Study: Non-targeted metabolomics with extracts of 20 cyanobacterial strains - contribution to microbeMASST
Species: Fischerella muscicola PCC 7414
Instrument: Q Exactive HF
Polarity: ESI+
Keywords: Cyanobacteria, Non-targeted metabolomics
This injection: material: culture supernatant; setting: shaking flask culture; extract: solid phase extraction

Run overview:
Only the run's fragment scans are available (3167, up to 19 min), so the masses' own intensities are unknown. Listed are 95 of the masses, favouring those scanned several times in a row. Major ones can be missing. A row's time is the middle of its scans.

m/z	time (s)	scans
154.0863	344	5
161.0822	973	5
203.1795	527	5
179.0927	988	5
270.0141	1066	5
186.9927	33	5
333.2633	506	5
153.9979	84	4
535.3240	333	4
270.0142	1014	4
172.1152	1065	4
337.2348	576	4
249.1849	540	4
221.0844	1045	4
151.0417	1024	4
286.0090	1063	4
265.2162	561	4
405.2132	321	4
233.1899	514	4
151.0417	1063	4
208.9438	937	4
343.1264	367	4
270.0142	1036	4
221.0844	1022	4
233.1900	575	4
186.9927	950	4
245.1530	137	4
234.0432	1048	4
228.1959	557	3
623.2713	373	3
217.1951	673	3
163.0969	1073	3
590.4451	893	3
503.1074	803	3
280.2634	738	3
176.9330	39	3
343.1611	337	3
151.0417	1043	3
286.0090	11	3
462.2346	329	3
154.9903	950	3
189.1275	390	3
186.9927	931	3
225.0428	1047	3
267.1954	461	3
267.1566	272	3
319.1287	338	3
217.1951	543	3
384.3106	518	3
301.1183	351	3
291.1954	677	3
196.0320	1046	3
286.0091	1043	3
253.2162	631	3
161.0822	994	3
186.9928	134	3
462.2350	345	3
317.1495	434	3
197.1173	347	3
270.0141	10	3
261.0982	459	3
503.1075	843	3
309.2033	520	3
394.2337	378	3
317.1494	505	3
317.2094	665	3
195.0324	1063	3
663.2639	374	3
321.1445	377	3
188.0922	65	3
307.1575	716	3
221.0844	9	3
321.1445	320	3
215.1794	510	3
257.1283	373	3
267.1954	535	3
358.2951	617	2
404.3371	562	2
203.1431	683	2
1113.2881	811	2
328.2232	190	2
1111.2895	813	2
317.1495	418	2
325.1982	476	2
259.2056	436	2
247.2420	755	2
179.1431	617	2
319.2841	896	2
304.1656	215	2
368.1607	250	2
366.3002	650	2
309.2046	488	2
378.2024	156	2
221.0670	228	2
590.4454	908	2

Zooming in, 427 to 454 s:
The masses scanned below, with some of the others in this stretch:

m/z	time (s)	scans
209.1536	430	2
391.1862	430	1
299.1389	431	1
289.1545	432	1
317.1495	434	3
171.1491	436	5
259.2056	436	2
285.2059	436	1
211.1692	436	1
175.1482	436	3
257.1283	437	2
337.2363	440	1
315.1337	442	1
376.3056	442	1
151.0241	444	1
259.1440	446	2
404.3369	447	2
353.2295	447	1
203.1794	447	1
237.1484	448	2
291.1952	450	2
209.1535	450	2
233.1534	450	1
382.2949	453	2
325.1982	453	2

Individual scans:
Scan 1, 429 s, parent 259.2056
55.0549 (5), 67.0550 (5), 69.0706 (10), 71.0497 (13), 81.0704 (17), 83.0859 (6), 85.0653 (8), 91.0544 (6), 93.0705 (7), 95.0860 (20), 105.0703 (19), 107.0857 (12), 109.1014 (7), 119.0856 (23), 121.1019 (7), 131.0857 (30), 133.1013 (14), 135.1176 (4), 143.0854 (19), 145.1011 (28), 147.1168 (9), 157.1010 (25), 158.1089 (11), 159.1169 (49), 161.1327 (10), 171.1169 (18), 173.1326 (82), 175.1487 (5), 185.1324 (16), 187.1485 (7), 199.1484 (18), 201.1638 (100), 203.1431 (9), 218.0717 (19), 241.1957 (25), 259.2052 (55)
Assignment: Composition C18H27O+; not identified further.
Assigned peaks:
- 55.0549 C4H7+
- 67.0550 C5H7+
- 69.0706 C5H9+
- 71.0497 C4H7O+
- 81.0704 C6H9+
- 83.0859 C6H11+
- 85.0653 C5H9O+
- 91.0544 C7H7+
- 93.0705 C7H9+
- 95.0860 C7H11+
- 105.0703 C8H9+
- 107.0857 C8H11+
- 109.1014 C8H13+
- 119.0856 C9H11+
- 121.1019 C9H13+
- 131.0857 C10H11+
- 133.1013 C10H13+
- 135.1176 C10H15+
- 143.0854 C11H11+
- 145.1011 C11H13+
- 147.1168 C11H15+
- 157.1010 C12H13+
- 158.1089 C12H14+•
- 159.1169 C12H15+
- 161.1327 C12H17+
- 171.1169 C13H15+
- 173.1326 C13H17+
- 175.1487 C13H19+
- 185.1324 C14H17+
- 187.1485 C14H19+
- 199.1484 C15H19+
- 201.1638 C15H21+
- 203.1431 C14H19O+
- 241.1957 C18H25+
- 259.2052 C18H27O+ (precursor)

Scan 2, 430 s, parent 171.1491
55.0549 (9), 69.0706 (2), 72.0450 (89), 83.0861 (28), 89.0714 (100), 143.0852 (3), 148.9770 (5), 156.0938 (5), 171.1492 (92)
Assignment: Likely formula C9H18N2O ([M+H]+, ion C9H19N2O+).
Ranked candidates for C9H18N2O [M+H]+:
- 3-Cyclohexyl-1,1-dimethylurea, CN(C)C(=O)NC1CCCCC1 0.28
- something else 0.72
Assigned peaks:
- 55.0549 C4H7+
- 72.0450 C3H6NO+
- 83.0861 C6H11+
- 89.0714 C3H9N2O+
- 171.1492 C9H19N2O+ (precursor)

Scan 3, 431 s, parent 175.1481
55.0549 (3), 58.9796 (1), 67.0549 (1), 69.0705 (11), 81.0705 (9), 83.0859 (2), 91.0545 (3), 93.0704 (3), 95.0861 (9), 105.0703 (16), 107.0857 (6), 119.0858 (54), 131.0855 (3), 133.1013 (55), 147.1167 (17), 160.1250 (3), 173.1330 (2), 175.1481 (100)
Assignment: Composition C13H19+; not identified further.
Assigned peaks:
- 55.0549 C4H7+
- 69.0705 C5H9+
- 81.0705 C6H9+
- 91.0545 C7H7+
- 93.0704 C7H9+
- 95.0861 C7H11+
- 105.0703 C8H9+
- 107.0857 C8H11+
- 119.0858 C9H11+
- 131.0855 C10H11+
- 133.1013 C10H13+
- 147.1167 C11H15+
- 175.1481 C13H19+ (precursor)

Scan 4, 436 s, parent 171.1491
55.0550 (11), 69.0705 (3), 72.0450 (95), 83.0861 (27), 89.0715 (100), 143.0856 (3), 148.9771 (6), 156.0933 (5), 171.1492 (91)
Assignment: Likely formula C9H18N2O ([M+H]+, ion C9H19N2O+).
Ranked candidates for C9H18N2O [M+H]+:
- 3-Cyclohexyl-1,1-dimethylurea, CN(C)C(=O)NC1CCCCC1 0.28
- something else 0.72
Assigned peaks:
- 55.0550 C4H7+
- 72.0450 C3H6NO+
- 83.0861 C6H11+
- 89.0715 C3H9N2O+
- 171.1492 C9H19N2O+ (precursor)

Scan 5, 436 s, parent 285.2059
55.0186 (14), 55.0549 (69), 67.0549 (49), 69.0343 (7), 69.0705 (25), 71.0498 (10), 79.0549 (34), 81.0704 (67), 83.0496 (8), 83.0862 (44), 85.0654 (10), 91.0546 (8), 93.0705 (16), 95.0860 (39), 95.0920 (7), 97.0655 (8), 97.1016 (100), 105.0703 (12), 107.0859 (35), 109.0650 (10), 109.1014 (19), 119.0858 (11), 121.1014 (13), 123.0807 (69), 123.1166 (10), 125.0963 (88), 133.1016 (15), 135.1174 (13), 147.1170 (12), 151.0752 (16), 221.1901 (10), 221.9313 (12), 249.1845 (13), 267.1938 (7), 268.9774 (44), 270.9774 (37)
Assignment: Composition C16H29O4+; not identified further.
Assigned peaks:
- 55.0186 C3H3O+
- 55.0549 C4H7+
- 67.0549 C5H7+
- 69.0343 C4H5O+
- 69.0705 C5H9+
- 71.0498 C4H7O+
- 79.0549 C6H7+
- 81.0704 C6H9+
- 83.0496 C5H7O+
- 83.0862 C6H11+
- 85.0654 C5H9O+
- 91.0546 C7H7+
- 93.0705 C7H9+
- 95.0860 C7H11+
- 97.0655 C6H9O+
- 97.1016 C7H13+
- 105.0703 C8H9+
- 107.0859 C8H11+
- 109.0650 C7H9O+
- 109.1014 C8H13+
- 119.0858 C9H11+
- 121.1014 C9H13+
- 123.0807 C8H11O+
- 123.1166 C9H15+
- 125.0963 C8H13O+
- 133.1016 C10H13+
- 135.1174 C10H15+
- 147.1170 C11H15+
- 151.0752 C9H11O2+
- 221.1901 C15H25O+

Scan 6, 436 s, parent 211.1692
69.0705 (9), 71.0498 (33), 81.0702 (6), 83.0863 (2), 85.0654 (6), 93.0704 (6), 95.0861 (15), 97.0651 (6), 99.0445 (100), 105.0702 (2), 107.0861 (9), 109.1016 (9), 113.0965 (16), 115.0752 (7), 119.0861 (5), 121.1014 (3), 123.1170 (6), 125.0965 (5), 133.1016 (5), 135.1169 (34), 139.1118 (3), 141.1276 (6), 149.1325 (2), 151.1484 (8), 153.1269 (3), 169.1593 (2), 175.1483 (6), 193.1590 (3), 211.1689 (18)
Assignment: Composition C13H23O2+; not identified further.
Assigned peaks:
- 69.0705 C5H9+
- 71.0498 C4H7O+
- 81.0702 C6H9+
- 85.0654 C5H9O+
- 93.0704 C7H9+
- 95.0861 C7H11+
- 97.0651 C6H9O+
- 99.0445 C5H7O2+
- 107.0861 C8H11+
- 109.1016 C8H13+
- 113.0965 C7H13O+
- 115.0752 C6H11O2+
- 123.1170 C9H15+
- 125.0965 C8H13O+
- 133.1016 C10H13+
- 135.1169 C10H15+
- 141.1276 C9H17O+
- 151.1484 C11H19+
- 175.1483 C13H19+
- 211.1689 C13H23O2+ (precursor)

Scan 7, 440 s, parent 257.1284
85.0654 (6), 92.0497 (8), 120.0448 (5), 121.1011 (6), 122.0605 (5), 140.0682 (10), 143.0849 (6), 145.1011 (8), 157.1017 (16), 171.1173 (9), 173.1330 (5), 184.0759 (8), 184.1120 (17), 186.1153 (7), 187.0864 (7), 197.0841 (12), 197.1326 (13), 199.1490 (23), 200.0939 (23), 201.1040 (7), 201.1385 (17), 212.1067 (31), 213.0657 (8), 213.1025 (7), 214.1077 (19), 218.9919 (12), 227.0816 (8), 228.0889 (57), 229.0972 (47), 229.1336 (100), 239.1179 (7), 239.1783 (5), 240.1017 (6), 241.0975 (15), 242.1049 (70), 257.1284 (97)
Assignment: Composition C15H17N2O2+; not identified further. May be an in-source fragment.
Assigned peaks:
- 85.0654 C5H9O+
- 92.0497 C6H6N+
- 120.0448 C7H6NO+
- 121.1011 C9H13+
- 122.0605 C7H8NO+
- 145.1011 C11H13+
- 157.1017 C12H13+
- 171.1173 C13H15+
- 173.1330 C13H17+
- 184.0759 C12H10NO+
- 184.1120 C13H14N+
- 187.0864 C11H11N2O+
- 197.0841 C13H11NO+•
- 201.1385 C13H17N2+
- 212.1067 C14H14NO+
- 213.0657 C12H9N2O2+
- 213.1025 C13H13N2O+
- 227.0816 C13H11N2O2+
- 229.0972 C13H13N2O2+
- 229.1336 C14H17N2O+
- 239.1179 C15H15N2O+
- 240.1017 C15H14NO2+
- 241.0975 C14H13N2O2+
- 242.1049 C14H14N2O2+•
- 257.1284 C15H17N2O2+ (precursor)

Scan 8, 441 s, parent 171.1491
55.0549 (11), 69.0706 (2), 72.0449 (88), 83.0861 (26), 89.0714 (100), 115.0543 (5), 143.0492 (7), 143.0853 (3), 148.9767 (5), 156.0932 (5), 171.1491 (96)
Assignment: Likely formula C9H18N2O ([M+H]+, ion C9H19N2O+).
Ranked candidates for C9H18N2O [M+H]+:
- 3-Cyclohexyl-1,1-dimethylurea, CN(C)C(=O)NC1CCCCC1 0.28
- something else 0.72
Assigned peaks:
- 55.0549 C4H7+
- 72.0449 C3H6NO+
- 83.0861 C6H11+
- 89.0714 C3H9N2O+
- 171.1491 C9H19N2O+ (precursor)

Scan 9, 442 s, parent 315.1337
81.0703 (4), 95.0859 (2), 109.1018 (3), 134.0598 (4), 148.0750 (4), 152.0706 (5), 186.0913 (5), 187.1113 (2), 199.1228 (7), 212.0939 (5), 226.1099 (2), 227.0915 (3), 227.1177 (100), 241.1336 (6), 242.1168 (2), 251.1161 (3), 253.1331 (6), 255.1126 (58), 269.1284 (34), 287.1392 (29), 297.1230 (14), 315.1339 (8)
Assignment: Likely formula C17H18N2O4 ([M+H]+, ion C17H19N2O4+).
Ranked candidates for C17H18N2O4 [M+H]+:
- C=CC1=C(C)C(=O)NC1=Cc1[nH]c(C=O)c(CCC(=O)O)c1C 0.24
- C=CC1=C(C)C(=Cc2[nH]c(C=O)c(CCC(=O)O)c2C)NC1=O 0.06
- something else 0.70
Assigned peaks:
- 152.0706 C8H10NO2+
- 186.0913 C12H12NO+
- 199.1228 C13H15N2+
- 227.1177 C14H15N2O+
- 241.1336 C15H17N2O+
- 255.1126 C15H15N2O2+
- 269.1284 C16H17N2O2+
- 287.1392 C16H19N2O3+
- 315.1339 C17H19N2O4+ (precursor)

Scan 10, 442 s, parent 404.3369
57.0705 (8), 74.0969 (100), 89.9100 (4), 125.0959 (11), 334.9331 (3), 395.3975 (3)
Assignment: Ion formula probably C22H46NO5+.
Assigned peaks:
- 57.0705 C4H9+
- 74.0969 C4H12N+
- 125.0959 C8H13O+

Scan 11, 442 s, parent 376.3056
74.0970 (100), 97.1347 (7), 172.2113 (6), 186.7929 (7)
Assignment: Ion formula probably C20H42NO5+.
Assigned peaks:
- 74.0970 C4H12N+

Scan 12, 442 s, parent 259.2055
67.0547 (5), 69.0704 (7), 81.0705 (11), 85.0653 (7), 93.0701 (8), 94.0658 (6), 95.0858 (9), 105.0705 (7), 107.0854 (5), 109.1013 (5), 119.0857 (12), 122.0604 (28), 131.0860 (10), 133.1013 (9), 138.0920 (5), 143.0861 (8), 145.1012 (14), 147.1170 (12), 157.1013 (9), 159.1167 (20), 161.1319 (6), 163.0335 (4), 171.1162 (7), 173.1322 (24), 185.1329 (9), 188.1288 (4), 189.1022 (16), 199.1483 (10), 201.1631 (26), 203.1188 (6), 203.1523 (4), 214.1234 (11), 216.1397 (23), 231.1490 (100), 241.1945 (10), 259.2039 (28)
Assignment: Composition C18H27O+; not identified further.

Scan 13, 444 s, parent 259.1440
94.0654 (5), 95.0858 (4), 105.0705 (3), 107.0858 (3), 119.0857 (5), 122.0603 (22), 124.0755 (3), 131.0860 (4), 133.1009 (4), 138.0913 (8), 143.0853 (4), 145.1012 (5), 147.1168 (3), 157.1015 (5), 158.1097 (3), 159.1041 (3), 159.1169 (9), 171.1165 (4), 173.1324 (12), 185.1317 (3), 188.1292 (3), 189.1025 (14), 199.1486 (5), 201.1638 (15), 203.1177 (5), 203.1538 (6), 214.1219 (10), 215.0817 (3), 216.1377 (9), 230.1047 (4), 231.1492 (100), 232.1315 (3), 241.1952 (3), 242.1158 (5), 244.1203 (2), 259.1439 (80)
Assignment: Likely formula C15H18N2O2 ([M+H]+, ion C15H19N2O2+).
Assigned peaks:
- 94.0654 C6H8N+
- 95.0858 C7H11+
- 119.0857 C9H11+
- 122.0603 C7H8NO+
- 133.1009 C10H13+
- 138.0913 C8H12NO+
- 145.1012 C11H13+
- 157.1015 C12H13+
- 159.1169 C12H15+
- 171.1165 C13H15+
- 173.1324 C13H17+
- 189.1025 C11H13N2O+
- 203.1177 C12H15N2O+
- 231.1492 C14H19N2O+
- 259.1439 C15H19N2O2+ (precursor)

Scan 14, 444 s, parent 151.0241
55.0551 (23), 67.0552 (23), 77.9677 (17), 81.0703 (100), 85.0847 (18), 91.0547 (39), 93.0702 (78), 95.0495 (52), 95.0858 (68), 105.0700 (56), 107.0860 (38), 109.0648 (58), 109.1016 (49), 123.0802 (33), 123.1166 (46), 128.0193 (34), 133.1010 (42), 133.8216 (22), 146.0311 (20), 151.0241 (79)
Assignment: No confident formula. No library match.

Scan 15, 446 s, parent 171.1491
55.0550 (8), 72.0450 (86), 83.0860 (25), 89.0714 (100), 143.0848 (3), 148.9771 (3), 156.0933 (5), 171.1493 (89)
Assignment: Likely formula C9H18N2O ([M+H]+, ion C9H19N2O+).
Ranked candidates for C9H18N2O [M+H]+:
- 3-Cyclohexyl-1,1-dimethylurea, CN(C)C(=O)NC1CCCCC1 0.28
- something else 0.72
Assigned peaks:
- 55.0550 C4H7+
- 72.0450 C3H6NO+
- 83.0860 C6H11+
- 89.0714 C3H9N2O+
- 171.1493 C9H19N2O+ (precursor)

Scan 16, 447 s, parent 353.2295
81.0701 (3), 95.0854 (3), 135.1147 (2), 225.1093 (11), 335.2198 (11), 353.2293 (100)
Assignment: Likely formula C18H34O5 ([M+Na]+, ion C18H34NaO5+).
Assigned peaks:
- 81.0701 C6H9+
- 95.0854 C7H11+
- 335.2198 C18H32NaO4+
- 353.2293 C18H34NaO5+ (precursor)

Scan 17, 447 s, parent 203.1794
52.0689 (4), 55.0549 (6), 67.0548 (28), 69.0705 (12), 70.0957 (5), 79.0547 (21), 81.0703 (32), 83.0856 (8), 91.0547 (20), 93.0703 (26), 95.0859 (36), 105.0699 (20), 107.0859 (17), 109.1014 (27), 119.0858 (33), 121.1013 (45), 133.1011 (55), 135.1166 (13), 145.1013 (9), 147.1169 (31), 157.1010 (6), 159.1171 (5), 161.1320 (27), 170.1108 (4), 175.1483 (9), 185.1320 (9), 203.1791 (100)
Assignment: Composition C15H23+; not identified further.
Assigned peaks:
- 55.0549 C4H7+
- 67.0548 C5H7+
- 69.0705 C5H9+
- 79.0547 C6H7+
- 81.0703 C6H9+
- 83.0856 C6H11+
- 91.0547 C7H7+
- 93.0703 C7H9+
- 95.0859 C7H11+
- 105.0699 C8H9+
- 107.0859 C8H11+
- 109.1014 C8H13+
- 119.0858 C9H11+
- 121.1013 C9H13+
- 133.1011 C10H13+
- 135.1166 C10H15+
- 145.1013 C11H13+
- 147.1169 C11H15+
- 159.1171 C12H15+
- 161.1320 C12H17+
- 175.1483 C13H19+
- 203.1791 C15H23+ (precursor)

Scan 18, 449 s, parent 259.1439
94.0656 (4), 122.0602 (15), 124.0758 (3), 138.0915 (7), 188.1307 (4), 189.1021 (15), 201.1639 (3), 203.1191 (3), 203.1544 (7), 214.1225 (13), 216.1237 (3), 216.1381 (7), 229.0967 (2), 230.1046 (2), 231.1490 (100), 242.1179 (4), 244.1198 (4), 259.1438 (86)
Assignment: Likely formula C15H18N2O2 ([M+H]+, ion C15H19N2O2+).
Assigned peaks:
- 94.0656 C6H8N+
- 122.0602 C7H8NO+
- 138.0915 C8H12NO+
- 189.1021 C11H13N2O+
- 203.1544 C13H19N2+
- 214.1225 C14H16NO+
- 216.1381 C14H18NO+
- 231.1490 C14H19N2O+
- 242.1179 C15H16NO2+
- 259.1438 C15H19N2O2+ (precursor)

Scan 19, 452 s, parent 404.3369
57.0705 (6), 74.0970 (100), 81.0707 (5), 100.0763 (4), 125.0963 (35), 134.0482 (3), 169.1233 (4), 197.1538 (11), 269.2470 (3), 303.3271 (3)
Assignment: Ion formula probably C22H46NO5+.
Assigned peaks:
- 57.0705 C4H9+
- 74.0970 C4H12N+
- 81.0707 C6H9+
- 125.0963 C8H13O+
- 197.1538 C12H21O2+

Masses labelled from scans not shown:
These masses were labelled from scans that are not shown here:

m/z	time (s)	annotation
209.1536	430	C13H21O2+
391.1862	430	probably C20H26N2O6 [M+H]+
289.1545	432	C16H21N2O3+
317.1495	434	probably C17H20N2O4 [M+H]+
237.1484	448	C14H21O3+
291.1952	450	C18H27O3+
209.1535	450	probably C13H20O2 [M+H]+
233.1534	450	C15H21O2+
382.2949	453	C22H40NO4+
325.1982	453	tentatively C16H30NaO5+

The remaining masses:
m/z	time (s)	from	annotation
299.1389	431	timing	probably [M+H-H2O]+ of the molecule that gives 317.1495 (C17H20N2O4)
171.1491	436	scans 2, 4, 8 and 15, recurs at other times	probably C9H18N2O [M+H]+ (perhaps background, or a peak's tail)
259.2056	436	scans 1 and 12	C18H27O+
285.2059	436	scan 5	C16H29O4+
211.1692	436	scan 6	C13H23O2+
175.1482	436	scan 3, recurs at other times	C13H19+ (perhaps background, or a peak's tail)
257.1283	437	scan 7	C15H17N2O2+
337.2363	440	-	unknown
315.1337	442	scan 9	probably C17H18N2O4 [M+H]+
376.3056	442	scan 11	tentatively C20H42NO5+
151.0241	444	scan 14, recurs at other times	unknown (perhaps background, or a peak's tail)
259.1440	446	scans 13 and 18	probably C15H18N2O2 [M+H]+
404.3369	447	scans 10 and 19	tentatively C22H46NO5+
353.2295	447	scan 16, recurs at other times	probably C18H34O5 [M+Na]+ (perhaps background, or a peak's tail)
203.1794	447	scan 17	C15H23+

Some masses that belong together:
- At 434 s, 2 masses probably come from one molecule, C17H20N2O4: 317.1495 [M+H]+ and 299.1389 [M+H-H2O]+.